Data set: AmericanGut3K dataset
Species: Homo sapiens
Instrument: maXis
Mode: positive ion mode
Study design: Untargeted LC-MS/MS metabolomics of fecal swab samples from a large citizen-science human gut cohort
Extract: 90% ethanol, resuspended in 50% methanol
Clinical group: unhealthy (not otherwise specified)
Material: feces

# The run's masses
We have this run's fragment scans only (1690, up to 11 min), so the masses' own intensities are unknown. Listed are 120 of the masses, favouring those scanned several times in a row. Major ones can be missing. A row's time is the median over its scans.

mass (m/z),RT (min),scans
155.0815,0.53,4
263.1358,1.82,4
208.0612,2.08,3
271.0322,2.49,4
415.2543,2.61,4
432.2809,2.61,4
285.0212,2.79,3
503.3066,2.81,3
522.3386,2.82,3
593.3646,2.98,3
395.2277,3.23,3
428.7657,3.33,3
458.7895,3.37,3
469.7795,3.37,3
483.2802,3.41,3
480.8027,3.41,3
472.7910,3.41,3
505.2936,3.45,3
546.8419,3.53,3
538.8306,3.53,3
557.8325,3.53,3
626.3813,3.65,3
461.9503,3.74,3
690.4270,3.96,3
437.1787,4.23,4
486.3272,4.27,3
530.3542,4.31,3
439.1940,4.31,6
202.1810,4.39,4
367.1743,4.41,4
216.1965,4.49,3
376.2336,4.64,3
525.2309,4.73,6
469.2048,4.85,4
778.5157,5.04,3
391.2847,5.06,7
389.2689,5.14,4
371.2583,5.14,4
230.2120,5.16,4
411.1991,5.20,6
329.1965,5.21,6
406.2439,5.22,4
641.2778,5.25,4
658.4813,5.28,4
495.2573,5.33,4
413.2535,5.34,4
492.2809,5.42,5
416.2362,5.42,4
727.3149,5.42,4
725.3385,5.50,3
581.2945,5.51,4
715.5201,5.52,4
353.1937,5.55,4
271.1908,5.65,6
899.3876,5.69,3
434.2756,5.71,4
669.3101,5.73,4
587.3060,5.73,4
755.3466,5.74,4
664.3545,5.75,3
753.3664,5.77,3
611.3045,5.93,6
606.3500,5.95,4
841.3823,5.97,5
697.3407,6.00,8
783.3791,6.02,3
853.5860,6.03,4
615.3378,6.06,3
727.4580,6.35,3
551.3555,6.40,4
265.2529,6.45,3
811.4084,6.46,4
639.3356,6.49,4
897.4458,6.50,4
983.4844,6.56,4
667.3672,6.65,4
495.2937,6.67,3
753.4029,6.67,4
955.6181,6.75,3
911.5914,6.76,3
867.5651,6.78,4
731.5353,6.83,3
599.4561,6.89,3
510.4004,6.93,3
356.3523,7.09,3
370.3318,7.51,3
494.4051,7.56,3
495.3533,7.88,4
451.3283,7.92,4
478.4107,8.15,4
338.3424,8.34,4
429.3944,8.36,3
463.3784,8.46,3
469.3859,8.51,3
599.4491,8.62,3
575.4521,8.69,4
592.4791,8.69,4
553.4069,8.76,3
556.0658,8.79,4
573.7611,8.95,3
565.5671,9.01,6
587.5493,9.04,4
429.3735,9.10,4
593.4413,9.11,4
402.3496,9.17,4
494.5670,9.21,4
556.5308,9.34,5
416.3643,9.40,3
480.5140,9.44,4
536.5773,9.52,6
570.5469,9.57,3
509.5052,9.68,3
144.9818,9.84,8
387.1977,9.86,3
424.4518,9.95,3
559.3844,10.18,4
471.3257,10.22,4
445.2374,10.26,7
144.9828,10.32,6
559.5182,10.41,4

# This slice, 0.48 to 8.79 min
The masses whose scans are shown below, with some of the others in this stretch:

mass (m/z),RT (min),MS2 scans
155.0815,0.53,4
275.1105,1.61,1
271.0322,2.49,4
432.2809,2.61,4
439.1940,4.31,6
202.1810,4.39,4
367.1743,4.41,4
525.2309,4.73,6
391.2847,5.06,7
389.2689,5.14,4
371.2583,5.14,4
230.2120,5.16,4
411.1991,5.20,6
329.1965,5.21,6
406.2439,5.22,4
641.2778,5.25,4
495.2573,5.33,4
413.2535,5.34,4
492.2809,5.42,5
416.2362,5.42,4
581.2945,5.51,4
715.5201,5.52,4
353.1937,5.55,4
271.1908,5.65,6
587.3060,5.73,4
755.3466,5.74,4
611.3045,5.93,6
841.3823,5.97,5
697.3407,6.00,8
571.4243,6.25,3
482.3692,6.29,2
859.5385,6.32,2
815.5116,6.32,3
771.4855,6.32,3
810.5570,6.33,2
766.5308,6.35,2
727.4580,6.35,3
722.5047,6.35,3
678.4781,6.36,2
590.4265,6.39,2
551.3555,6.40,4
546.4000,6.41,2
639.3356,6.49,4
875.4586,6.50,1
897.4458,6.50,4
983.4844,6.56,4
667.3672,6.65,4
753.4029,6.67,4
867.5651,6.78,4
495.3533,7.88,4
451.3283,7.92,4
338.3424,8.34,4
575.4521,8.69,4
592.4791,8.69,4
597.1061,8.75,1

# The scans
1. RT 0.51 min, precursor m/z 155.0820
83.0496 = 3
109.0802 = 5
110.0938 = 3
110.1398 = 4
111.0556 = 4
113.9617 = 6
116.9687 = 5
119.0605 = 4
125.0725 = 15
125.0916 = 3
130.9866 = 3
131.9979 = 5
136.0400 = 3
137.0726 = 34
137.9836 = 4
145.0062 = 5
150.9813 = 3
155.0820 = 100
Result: Ion C7H11N2O2+, likely [M+H]+ of C7H10N2O2; structure open.

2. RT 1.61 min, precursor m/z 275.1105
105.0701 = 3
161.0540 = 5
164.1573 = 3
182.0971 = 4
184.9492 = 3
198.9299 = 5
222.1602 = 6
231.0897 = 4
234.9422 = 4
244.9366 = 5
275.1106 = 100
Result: Tentative composition C10H20NaO7+. Another ion of the same compound would help confirm this.

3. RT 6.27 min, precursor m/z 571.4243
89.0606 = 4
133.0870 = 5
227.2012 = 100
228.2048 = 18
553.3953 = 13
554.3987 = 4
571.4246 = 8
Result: Candidate ion formulas, none certain: C30H59N4O4S+, score 0.12. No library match.

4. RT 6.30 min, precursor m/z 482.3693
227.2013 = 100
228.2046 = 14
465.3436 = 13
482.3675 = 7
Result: [M+NH4]+ of C24H48O8; probably CCCCCCCCCCCC(=O)OCCOCCOCCOCCOCCOCCO or a near isomer. Estimated probability 0.77. Class: Fatty Acyls.
Assigned peaks: m/z 482.3675 precursor; m/z 465.3436 C24H49O8+ (loss of NH3); m/z 227.2013 C14H27O2+

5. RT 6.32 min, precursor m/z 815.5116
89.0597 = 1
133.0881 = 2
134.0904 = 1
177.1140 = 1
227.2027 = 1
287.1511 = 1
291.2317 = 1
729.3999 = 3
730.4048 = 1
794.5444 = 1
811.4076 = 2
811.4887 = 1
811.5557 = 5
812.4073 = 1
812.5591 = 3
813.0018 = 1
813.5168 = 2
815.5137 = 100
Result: Tentative composition C41H76NaO14+. Another ion of the same compound would help confirm this.

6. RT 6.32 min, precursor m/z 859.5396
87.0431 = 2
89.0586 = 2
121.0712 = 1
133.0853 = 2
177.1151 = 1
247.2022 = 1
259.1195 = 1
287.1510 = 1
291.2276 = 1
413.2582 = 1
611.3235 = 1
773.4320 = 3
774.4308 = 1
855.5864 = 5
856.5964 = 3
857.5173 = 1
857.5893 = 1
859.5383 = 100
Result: Tentative composition C43H80NaO15+. A better scan would help confirm this.

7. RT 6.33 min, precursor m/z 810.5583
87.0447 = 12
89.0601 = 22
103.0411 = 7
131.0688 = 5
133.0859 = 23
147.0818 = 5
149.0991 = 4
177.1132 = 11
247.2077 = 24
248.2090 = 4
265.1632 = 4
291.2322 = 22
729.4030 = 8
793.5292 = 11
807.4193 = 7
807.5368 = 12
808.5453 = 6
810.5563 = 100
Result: Tentative composition C41H80NO14+. A better scan would help confirm this. Estimated probability 0.74.
Assigned peaks: m/z 810.5563 precursor; m/z 793.5292 C41H77O14+ (loss of NH3); m/z 291.2322 C19H31O2+; m/z 247.2077 C17H27O+; m/z 147.0818 C10H11O+; m/z 89.0601 C4H9O2+; m/z 87.0447 C4H7O2+

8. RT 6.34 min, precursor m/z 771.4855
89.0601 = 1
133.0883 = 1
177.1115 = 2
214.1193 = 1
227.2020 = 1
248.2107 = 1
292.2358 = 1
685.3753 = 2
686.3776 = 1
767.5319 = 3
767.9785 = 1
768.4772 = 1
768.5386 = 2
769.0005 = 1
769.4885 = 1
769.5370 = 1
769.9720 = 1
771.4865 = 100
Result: Tentative composition C39H72NaO13+.

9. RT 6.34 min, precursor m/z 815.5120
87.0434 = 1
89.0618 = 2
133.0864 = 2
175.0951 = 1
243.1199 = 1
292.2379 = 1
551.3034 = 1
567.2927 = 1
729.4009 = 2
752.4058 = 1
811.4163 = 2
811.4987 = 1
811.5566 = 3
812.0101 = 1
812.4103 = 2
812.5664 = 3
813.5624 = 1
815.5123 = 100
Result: Tentative composition C41H76NaO14+. Another ion of the same compound would help confirm this.

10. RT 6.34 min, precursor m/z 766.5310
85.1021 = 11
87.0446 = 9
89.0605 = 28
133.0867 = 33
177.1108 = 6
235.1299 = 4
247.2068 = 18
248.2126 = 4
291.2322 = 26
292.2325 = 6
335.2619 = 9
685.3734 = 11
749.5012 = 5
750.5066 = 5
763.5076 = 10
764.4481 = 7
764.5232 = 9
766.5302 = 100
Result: Tentative composition C39H76NO13+. Estimated probability 0.59.
Assigned peaks: m/z 766.5302 precursor; m/z 750.5066 C38H72NO13+ (loss of CH4); m/z 335.2619 C24H33N+•; m/z 291.2322 C19H31O2+; m/z 247.2068 C17H27O+; m/z 89.0605 C4H9O2+; m/z 87.0446 C4H7O2+; m/z 85.1021 C6H13+

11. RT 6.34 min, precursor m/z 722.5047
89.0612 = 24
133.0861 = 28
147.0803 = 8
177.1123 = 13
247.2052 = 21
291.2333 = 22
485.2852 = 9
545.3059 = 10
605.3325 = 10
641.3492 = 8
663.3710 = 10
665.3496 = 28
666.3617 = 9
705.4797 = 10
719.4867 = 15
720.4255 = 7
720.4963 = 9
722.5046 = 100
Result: Composition C37H72NO12+; not identified further. A better scan would help confirm this.

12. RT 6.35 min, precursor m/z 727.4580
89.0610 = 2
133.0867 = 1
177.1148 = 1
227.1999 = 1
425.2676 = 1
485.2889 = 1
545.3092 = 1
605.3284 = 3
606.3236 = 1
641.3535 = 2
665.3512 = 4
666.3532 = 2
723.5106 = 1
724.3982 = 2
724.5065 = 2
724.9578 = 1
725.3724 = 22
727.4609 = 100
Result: Composition C37H68NaO12+; not identified further. Another ion of the same compound would help confirm this.

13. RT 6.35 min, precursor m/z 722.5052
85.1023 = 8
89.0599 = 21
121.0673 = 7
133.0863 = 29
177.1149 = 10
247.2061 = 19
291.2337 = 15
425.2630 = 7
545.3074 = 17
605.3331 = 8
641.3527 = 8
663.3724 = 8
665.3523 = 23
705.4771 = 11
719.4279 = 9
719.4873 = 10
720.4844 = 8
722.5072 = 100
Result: Tentative composition C37H72NO12+.

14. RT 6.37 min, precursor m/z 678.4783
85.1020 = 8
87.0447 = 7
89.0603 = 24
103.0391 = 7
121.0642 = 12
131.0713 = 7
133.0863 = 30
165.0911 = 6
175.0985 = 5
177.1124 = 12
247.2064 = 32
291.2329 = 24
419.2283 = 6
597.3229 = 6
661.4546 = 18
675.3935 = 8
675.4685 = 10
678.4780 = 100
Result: [M+NH4]+ of C35H64O11; a weak lead is CCCCCCCCCc1ccc(OCCOCCOCCOCCOCCOCCOCCOCCOCCOCCO)cc1 or something close to it. Estimated probability 0.52.
Assigned peaks: m/z 661.4546 C35H65O11+ (loss of NH3); m/z 419.2283 C20H35O9+; m/z 291.2329 C19H31O2+; m/z 247.2064 C17H27O+; m/z 165.0911 C10H13O2+; m/z 131.0713 C6H11O3+; m/z 103.0391 C4H7O3+; m/z 89.0603 C4H9O2+; m/z 87.0447 C4H7O2+; m/z 85.1020 C6H13+
Chance of each structure for C35H64O11 [M+NH4]+: 0.34 CCCCCCCCCc1ccc(OCCOCCOCCOCCOCCOCCOCCOCCOCCOCCO)cc1; 0.06 CC(C)C(C)CC(C)(C)c1ccc(OCCOCCOCCOCCOCCOCCOCCOCCOCCOCCO)cc1; 0.05 CC(C)CC(C)CC(C)c1ccc(OCCOCCOCCOCCOCCOCCOCCOCCOCCOCCO)cc1; 0.05 CC(C)CCCCCCc1ccc(OCCOCCOCCOCCOCCOCCOCCOCCOCCOCCO)cc1; 0.05 CCCCCCC(C)(C)c1ccc(OCCOCCOCCOCCOCCOCCOCCOCCOCCOCCO)cc1; 0.45 not listed

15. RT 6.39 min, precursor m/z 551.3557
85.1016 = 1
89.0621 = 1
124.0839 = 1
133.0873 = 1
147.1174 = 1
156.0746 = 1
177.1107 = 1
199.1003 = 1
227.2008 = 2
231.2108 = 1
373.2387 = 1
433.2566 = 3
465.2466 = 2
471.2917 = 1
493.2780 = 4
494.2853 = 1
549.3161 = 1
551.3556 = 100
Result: Ion C29H52NaO8+, likely [M+Na]+ of C29H52O8; structure open. Another ion of the same compound would help confirm this. Estimated probability 0.89.
Assigned peaks: m/z 551.3556 precursor; m/z 494.2853 C25H43NaO8+•; m/z 493.2780 C25H42NaO8+ (loss of C4H10); m/z 471.2917 C23H44NaO8+ (loss of C6H8); m/z 465.2466 C23H38NaO8+ (loss of C6H14); m/z 433.2566 C23H38NaO6+; m/z 373.2387 C21H34NaO4+; m/z 231.2108 C17H27+; m/z 227.2008 C14H27O2+; m/z 147.1174 C11H15+; m/z 85.1016 C6H13+

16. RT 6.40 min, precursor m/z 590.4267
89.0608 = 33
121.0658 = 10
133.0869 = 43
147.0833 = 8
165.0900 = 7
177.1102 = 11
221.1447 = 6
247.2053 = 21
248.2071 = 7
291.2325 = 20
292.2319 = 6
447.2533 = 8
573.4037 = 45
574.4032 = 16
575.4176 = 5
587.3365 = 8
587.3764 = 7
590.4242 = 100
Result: Ion C31H60NO9+, likely [M+NH4]+ of C31H56O9; structure open. Estimated probability 0.77.
Assigned peaks: m/z 590.4242 precursor; m/z 573.4037 C31H57O9+ (loss of NH3); m/z 291.2325 C19H31O2+; m/z 247.2053 C17H27O+; m/z 121.0658 C8H9O+
Chance of each structure for C31H56O9 [M+NH4]+: 0.19 CCCCCCC(C)(C)c1ccc(OCCOCCOCCOCCOCCOCCOCCOCCO)cc1; 0.18 CCCCCCCCCc1ccc(OCCOCCOCCOCCOCCOCCOCCOCCO)cc1; 0.63 not listed

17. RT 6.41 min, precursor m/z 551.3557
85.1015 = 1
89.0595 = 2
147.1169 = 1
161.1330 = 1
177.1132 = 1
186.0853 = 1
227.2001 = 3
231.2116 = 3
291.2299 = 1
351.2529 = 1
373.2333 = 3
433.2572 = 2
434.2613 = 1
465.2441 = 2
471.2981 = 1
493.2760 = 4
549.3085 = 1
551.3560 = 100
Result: Ion C29H52NaO8+, likely [M+Na]+ of C29H52O8; structure open. Another ion of the same compound would help confirm this. Estimated probability 0.71.
Assigned peaks: m/z 551.3560 precursor; m/z 493.2760 C25H42NaO8+ (loss of C4H10); m/z 471.2981 C25H43O8+ (loss of C4H9Na); m/z 433.2572 C23H38NaO6+; m/z 291.2299 C17H32NaO2+; m/z 231.2116 C17H27+; m/z 227.2001 C14H27O2+; m/z 161.1330 C12H17+; m/z 147.1169 C11H15+; m/z 85.1015 C6H13+

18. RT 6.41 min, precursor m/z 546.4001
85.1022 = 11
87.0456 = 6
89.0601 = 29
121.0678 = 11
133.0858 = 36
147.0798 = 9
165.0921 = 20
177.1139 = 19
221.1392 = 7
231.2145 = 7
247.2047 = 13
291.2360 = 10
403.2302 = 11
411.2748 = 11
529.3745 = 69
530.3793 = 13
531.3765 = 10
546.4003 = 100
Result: Comes out with scan 15, and together they fit one molecule, C29H52O8, as [M+Na]+ there and [M+NH4]+ here. That would make the ion C29H56NO8+.
Assigned peaks: m/z 546.4003 precursor; m/z 529.3745 C29H53O8+ (loss of NH3); m/z 165.0921 C10H13O2+; m/z 85.1022 C6H13+
Chance of each structure for C29H52O8 [M+NH4]+: 0.24 CCCCCCC(C)(C)c1ccc(OCCOCCOCCOCCOCCOCCOCCO)cc1; 0.21 CCCCCCCCCc1ccc(OCCOCCOCCOCCOCCOCCOCCO)cc1; 0.55 not listed

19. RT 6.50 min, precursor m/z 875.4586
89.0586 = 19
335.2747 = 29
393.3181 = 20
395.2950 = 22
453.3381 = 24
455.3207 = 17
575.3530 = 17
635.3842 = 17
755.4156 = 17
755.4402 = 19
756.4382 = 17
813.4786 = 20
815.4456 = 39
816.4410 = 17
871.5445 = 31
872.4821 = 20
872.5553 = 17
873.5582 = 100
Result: No confident formula. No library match.

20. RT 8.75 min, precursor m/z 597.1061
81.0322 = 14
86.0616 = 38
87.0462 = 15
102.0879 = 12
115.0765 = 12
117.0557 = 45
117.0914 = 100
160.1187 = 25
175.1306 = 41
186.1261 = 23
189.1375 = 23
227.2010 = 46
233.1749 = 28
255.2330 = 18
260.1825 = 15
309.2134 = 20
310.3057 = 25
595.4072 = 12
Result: Small ions: 117.0557 C5H9O3+, 115.0765 C6H11O2+. No confident formula. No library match.

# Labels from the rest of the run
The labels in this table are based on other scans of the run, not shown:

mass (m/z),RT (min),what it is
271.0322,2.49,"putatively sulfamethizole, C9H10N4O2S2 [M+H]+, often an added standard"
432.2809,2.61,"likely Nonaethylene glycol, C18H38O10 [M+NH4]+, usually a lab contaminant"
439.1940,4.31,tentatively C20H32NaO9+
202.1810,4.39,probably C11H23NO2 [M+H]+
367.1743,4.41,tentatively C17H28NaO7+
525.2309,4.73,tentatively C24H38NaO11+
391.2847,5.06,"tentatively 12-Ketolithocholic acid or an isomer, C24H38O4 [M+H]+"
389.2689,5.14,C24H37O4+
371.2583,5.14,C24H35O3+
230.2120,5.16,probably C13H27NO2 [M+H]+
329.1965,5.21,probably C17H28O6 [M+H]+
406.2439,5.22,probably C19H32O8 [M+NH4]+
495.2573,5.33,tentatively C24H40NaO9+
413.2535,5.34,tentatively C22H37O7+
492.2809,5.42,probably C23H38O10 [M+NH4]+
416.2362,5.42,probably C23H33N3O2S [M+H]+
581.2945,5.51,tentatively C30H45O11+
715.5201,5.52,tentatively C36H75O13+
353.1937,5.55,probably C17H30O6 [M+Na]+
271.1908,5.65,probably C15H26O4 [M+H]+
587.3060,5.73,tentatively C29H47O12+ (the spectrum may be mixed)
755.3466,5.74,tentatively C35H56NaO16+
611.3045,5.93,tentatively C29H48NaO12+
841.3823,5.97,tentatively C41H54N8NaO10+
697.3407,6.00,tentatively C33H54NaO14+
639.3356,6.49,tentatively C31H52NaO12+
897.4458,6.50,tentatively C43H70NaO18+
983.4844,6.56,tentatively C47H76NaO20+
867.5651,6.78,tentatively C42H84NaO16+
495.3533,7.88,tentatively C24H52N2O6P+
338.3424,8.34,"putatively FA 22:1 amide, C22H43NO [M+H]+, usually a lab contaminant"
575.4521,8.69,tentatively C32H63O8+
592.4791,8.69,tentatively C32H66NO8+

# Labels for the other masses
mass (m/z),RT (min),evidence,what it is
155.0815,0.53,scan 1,probably C7H10N2O2 [M+H]+
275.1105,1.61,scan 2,tentatively C10H20NaO7+
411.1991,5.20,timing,probably [M+Na]+ of the molecule that gives 406.2439 (C19H32O8)
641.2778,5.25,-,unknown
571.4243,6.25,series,"likely a PEG-type polymer or detergent, in a series with steps of C2H4O"
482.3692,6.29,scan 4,"likely CCCCCCCCCCCC(=O)OCCOCCOCCOCCOCCOCCO or an isomer, C24H48O8 [M+NH4]+, usually a lab contaminant"
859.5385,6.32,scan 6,"tentatively C43H80NaO15+, in a PEG-type series, so probably a contaminant"
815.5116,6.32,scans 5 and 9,"tentatively C41H76NaO14+, in a PEG-type series, so probably a contaminant"
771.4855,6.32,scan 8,"tentatively C39H72NaO13+, in a PEG-type series, so probably a contaminant"
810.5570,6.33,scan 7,"tentatively C41H80NO14+, in a PEG-type series, so probably a contaminant"
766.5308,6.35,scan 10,"tentatively C39H76NO13+, in a PEG-type series, so probably a contaminant"
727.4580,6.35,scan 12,"probably C37H68NaO12+, in a PEG-type series, so probably a contaminant"
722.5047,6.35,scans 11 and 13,"probably C37H72NO12+, in a PEG-type series, so probably a contaminant"
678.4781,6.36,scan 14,"tentatively CCCCCCCCCc1ccc(OCCOCCOCCOCCOCCOCCOCCOCCOCCOCCO)cc1 or an isomer, C35H64O11 [M+NH4]+, usually a lab contaminant"
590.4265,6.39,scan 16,"probably C31H56O9 [M+NH4]+, in a PEG-type series, so probably a contaminant"
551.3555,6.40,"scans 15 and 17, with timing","probably [M+Na]+ of the molecule that gives 546.4000 (C29H52O8), in a PEG-type series, so probably a contaminant"
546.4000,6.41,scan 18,"probably C29H52O8 [M+NH4]+, in a PEG-type series, so probably a contaminant"
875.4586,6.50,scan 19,unknown
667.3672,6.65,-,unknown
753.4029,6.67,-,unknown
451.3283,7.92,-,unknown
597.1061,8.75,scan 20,unknown

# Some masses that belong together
- At 5.22 min, 2 masses probably come from one molecule, C19H32O8: 406.2439 [M+NH4]+ and 411.1991 [M+Na]+.
- At 6.41 min, 2 masses probably come from one molecule, C29H52O8, in a PEG-type series, so probably a contaminant: 546.4000 [M+NH4]+ and 551.3555 [M+Na]+.